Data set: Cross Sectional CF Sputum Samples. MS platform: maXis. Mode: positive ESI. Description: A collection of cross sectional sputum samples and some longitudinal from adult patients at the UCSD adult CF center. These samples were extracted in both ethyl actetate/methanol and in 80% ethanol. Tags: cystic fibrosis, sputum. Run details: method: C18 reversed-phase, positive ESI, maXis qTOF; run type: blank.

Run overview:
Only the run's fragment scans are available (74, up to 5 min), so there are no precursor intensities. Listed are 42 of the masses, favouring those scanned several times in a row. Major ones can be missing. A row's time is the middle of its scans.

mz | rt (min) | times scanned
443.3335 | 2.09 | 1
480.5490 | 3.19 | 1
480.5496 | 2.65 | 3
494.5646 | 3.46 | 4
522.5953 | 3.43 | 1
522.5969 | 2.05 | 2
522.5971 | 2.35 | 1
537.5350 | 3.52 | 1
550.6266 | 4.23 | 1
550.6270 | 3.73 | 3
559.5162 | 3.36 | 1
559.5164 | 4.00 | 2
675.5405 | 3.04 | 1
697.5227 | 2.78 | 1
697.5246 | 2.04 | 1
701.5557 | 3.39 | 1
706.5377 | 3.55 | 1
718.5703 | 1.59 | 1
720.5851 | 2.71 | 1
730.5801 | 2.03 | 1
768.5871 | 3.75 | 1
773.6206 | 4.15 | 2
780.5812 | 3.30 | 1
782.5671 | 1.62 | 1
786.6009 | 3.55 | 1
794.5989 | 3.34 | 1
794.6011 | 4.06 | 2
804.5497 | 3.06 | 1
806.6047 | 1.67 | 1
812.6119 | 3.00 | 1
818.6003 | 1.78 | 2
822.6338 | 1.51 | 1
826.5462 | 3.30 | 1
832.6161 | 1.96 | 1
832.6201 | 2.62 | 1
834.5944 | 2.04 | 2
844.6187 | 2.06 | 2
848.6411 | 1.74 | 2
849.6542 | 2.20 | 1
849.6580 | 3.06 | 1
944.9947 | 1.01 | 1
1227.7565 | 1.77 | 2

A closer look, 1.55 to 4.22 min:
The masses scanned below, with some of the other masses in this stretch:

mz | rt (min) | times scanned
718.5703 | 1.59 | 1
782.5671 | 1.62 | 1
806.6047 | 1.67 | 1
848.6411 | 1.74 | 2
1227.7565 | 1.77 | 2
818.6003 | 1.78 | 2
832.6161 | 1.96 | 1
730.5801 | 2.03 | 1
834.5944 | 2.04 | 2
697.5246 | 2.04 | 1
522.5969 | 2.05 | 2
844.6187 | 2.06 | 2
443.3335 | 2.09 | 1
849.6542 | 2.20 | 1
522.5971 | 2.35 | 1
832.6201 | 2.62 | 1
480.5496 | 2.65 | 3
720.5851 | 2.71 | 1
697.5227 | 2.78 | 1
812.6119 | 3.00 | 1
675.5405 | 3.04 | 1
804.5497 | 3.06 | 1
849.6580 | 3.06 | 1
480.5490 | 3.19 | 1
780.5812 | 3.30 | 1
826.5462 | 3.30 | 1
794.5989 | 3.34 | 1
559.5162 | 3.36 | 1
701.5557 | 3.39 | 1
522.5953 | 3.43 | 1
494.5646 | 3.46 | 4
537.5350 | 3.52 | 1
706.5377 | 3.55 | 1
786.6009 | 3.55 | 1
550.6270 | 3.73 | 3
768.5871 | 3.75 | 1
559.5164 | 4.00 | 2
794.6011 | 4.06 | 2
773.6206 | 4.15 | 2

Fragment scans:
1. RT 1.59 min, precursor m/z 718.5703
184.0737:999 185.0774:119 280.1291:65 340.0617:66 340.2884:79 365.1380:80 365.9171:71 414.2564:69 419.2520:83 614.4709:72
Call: [M+H]+ of PC O-32:1, C40H80NO7P (rule-based lipid annotation). Only the total of carbons and double bonds is known.
Peaks:
280.1291: C11H23NO5P+

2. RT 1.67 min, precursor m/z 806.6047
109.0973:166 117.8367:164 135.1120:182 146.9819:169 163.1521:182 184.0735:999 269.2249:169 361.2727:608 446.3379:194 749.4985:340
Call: Ion formula probably C47H85NO7P+.

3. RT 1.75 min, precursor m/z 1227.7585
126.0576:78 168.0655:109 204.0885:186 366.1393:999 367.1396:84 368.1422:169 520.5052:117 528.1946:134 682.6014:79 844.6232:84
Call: C60H111N2O23+; most likely C60H110N2O23 as [M+H]+. No structure assigned. Class: Sphingolipids.
Structure candidates for C60H110N2O23 [M+H]+, most likely first:
Gb4Cer d18:1/16:0, CCCCCCCCCCCCCC=CC(O)C(COC1OC(CO)C(OC2OC(CO)C(OC3OC(CO)C(O)C(OC4OC(CO)C(O)C(O)C4NC(C)=O)C3O)C(O)C2O)C(O)C1O)NC(=O)CCCCCCCCCCCCCCC 0.10
GA1 d18:1/16:0, CCCCCCCCCCCCCC=CC(O)C(COC1OC(CO)C(OC2OC(CO)C(OC3OC(CO)C(O)C(OC4OC(CO)C(O)C(O)C4O)C3NC(C)=O)C(O)C2O)C(O)C1O)NC(=O)CCCCCCCCCCCCCCC 0.09
GA1 d18:0/28:5, CCCCCCC=CCCCCCCCC(=O)NC(COC1OC(CO)C(OC2OC(CO)C(OC3OC(CO)C(O)C(OC4OC(CO)C(O)C(O)C4O)C3NC(C)=O)C(O)C2O)C(O)C1O)C(O)CCCCCCCCCCCCCCC 0.05
GA1 d20:0/14:1, CCCCC=CCCCCCCCC(=O)NC(COC1OC(CO)C(OC2OC(CO)C(OC3OC(CO)C(O)C(OC4OC(CO)C(O)C(O)C4O)C3NC(C)=O)C(O)C2O)C(O)C1O)C(O)CCCCCCCCCCCCCCCCC 0.05
GA1 d18:0/32:6, CCCCCCCCCC=CCCCCC(=O)NC(COC1OC(CO)C(OC2OC(CO)C(OC3OC(CO)C(O)C(OC4OC(CO)C(O)C(O)C4O)C3NC(C)=O)C(O)C2O)C(O)C1O)C(O)CCCCCCCCCCCCCCC 0.04
none of these 0.67
Peaks:
366.1393: C14H24NO10+
204.0885: C11H12N2O2+•
168.0655: C8H10NO3+

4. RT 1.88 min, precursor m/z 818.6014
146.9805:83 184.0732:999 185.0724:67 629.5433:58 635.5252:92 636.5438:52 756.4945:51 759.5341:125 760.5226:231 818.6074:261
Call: Probably PC O-40:7, C48H84NO7P, as [M+H]+.
Peaks:
818.6074: C48H85NO7P+ precursor
760.5226: C44H75NO7P+ (loss of C4H10)
759.5341: C45H76O7P+ (loss of C3H9N)

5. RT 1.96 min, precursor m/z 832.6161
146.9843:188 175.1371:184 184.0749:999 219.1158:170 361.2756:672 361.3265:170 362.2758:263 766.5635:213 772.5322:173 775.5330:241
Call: Unknown.

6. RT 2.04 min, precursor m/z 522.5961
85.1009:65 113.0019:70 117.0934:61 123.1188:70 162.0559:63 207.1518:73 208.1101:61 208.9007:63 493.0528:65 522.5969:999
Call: Ion formula probably C36H76N+.

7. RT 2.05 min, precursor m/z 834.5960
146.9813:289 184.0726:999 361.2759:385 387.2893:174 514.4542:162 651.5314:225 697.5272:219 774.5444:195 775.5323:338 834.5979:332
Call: Tentatively the lipid PC 40:6 (C48H84NO8P, [M+H]+).
Peaks:
834.5979: C48H85NO8P+ precursor
775.5323: C45H76O8P+ (loss of C3H9N)
774.5444: C45H77NO7P+ (loss of C3H8O)
387.2893: C25H39O3+

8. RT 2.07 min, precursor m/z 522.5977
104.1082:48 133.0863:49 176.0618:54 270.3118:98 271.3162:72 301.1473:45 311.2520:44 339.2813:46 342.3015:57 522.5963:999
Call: Low-mass fragments fit 133.0863 C6H13O3+. Commonly read as 133.0863 (polyethylene glycol unit), though other structures fit.

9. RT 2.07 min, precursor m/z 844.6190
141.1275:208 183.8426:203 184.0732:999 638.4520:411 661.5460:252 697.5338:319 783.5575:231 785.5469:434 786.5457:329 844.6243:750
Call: Ion formula probably C48H88NNaO7P+. Class: Glycerophospholipids. This ion alone may not settle the call.
Peaks:
844.6243: C48H88NNaO7P+ precursor
786.5457: C44H78NNaO7P+ (loss of C4H10)
785.5469: C45H79NaO7P+ (loss of C3H9N)
141.1275: C9H17O+

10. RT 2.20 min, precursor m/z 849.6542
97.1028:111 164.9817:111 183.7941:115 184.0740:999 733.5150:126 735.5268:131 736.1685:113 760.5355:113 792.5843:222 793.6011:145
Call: Tentatively the lipid PC O-42:6 (C50H90NO7P, [M+H]+). What was isolated is the M+1 isotope of that ion.

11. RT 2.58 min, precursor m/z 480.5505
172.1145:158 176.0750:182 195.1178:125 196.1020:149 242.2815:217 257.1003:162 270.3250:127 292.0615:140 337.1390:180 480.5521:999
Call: Ion formula probably C33H70N+. Some main peaks are unassigned, so the spectrum may be mixed.

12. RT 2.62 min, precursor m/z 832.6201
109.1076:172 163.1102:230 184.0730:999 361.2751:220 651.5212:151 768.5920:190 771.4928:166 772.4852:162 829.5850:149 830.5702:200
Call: Ion formula probably C49H87NO7P+. This spectrum alone may not be enough to confirm it.

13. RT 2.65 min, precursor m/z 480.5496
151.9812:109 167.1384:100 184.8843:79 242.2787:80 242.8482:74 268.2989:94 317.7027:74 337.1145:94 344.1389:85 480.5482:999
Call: Ion formula probably C33H70N+.

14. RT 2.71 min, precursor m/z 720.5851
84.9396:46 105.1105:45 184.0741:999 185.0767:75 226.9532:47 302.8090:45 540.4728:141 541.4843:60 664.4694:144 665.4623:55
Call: Lipid: PC O-32:0 (C40H82NO7P, [M+H]+).

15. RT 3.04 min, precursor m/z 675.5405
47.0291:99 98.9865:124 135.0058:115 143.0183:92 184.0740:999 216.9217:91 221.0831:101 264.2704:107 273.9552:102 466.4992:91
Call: Level 3: SM 32:1;O2 | C37H75N2O6P | [M+H]+.
Peaks:
466.4992: C31H64NO+
264.2704: C18H34N+

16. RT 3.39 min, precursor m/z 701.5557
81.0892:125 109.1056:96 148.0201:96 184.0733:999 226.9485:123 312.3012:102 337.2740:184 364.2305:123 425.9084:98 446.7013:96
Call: SM 34:2;O2, C39H77N2O6P, [M+H]+; sphingomyelin by its class-specific fragments.
Peaks:
337.2740: C21H37O3+

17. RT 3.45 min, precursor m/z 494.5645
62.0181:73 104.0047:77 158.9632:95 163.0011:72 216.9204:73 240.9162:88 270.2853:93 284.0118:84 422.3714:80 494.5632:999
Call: Ion formula probably C34H72N+.

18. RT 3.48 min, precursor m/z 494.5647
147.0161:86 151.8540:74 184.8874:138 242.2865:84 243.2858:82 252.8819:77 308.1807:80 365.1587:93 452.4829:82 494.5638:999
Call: Ion formula probably C34H72N+.

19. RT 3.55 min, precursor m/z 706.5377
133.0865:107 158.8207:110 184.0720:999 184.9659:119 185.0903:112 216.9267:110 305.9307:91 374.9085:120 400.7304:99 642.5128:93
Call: PC 30:0, C38H76NO8P, [M+H]+; phosphatidylcholine by its class-specific fragments.

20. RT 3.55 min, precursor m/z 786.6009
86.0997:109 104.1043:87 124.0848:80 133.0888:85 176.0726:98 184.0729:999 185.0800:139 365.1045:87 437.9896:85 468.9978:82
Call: Lipid: PC 36:2 (C44H84NO8P, [M+H]+).
Peaks:
185.0800: C9H13O4+

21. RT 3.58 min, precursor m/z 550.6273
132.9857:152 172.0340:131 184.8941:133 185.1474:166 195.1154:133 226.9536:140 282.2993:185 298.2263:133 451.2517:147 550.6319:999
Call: Ion formula probably C38H80N+. Some main peaks are unassigned, so the spectrum may be mixed.

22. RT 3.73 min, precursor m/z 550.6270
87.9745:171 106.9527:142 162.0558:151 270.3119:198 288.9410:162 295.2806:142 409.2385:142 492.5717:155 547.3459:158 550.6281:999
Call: Ion formula probably C38H80N+. Some main peaks are unassigned, so the spectrum may be mixed.

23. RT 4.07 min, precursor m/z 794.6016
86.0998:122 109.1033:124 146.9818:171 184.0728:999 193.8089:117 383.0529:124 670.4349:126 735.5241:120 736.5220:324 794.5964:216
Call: Ion formula probably C46H85NO7P+. This scan alone may not settle the call.

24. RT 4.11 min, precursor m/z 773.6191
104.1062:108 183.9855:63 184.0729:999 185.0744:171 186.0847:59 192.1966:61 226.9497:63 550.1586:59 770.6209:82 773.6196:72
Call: Probably SM 38:2;O3, C43H85N2O7P, as [M+H]+.
Peaks:
104.1062: C5H14NO+

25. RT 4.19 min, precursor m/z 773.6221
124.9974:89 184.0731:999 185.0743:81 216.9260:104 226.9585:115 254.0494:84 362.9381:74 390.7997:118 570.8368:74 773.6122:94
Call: Tentatively the lipid SM 38:2;O3 (C43H85N2O7P, [M+H]+). This scan alone may not settle the call.
Peaks:
773.6122: C43H86N2O7P+ precursor
124.9974: C4HN2O3+

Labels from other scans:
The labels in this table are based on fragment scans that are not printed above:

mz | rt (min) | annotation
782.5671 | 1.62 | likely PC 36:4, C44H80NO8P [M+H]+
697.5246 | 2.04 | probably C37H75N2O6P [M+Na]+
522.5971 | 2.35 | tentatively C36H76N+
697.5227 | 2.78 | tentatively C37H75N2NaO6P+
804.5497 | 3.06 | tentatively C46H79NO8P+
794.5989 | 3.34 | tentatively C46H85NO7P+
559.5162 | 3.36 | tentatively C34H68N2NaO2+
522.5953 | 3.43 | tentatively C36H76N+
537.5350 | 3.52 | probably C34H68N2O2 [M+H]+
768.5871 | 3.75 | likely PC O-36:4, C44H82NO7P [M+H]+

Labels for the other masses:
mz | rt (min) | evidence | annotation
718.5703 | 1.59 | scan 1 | PC O-32:1, C40H80NO7P [M+H]+
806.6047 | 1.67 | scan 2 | tentatively C47H85NO7P+
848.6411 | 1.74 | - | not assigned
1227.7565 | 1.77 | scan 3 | probably C60H110N2O23 [M+H]+
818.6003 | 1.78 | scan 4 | likely PC O-40:7, C48H84NO7P [M+H]+
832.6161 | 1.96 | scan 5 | not assigned
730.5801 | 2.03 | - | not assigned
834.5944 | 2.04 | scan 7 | tentatively PC 40:6, C48H84NO8P [M+H]+
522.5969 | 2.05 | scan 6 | tentatively C36H76N+
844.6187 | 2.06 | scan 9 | tentatively C48H88NNaO7P+
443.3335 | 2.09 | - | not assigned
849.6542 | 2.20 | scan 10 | perhaps an isotope peak of C50H91NO7P+
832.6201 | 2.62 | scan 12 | tentatively C49H87NO7P+
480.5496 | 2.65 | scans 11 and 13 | tentatively C33H70N+ (the spectrum may be mixed)
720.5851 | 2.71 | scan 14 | PC O-32:0, C40H82NO7P [M+H]+
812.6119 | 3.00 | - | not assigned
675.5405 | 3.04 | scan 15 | SM 32:1;O2, C37H75N2O6P [M+H]+
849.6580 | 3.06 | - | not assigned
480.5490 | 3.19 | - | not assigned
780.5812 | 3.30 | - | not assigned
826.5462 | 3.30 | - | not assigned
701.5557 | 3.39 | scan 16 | SM 34:2;O2, C39H77N2O6P [M+H]+
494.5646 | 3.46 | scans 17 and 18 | tentatively C34H72N+
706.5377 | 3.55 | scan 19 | PC 30:0, C38H76NO8P [M+H]+
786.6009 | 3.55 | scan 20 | PC 36:2, C44H84NO8P [M+H]+
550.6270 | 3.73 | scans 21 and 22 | tentatively C38H80N+ (the spectrum may be mixed)
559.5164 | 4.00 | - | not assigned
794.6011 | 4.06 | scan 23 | tentatively C46H85NO7P+
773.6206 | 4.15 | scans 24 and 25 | likely SM 38:2;O3, C43H85N2O7P [M+H]+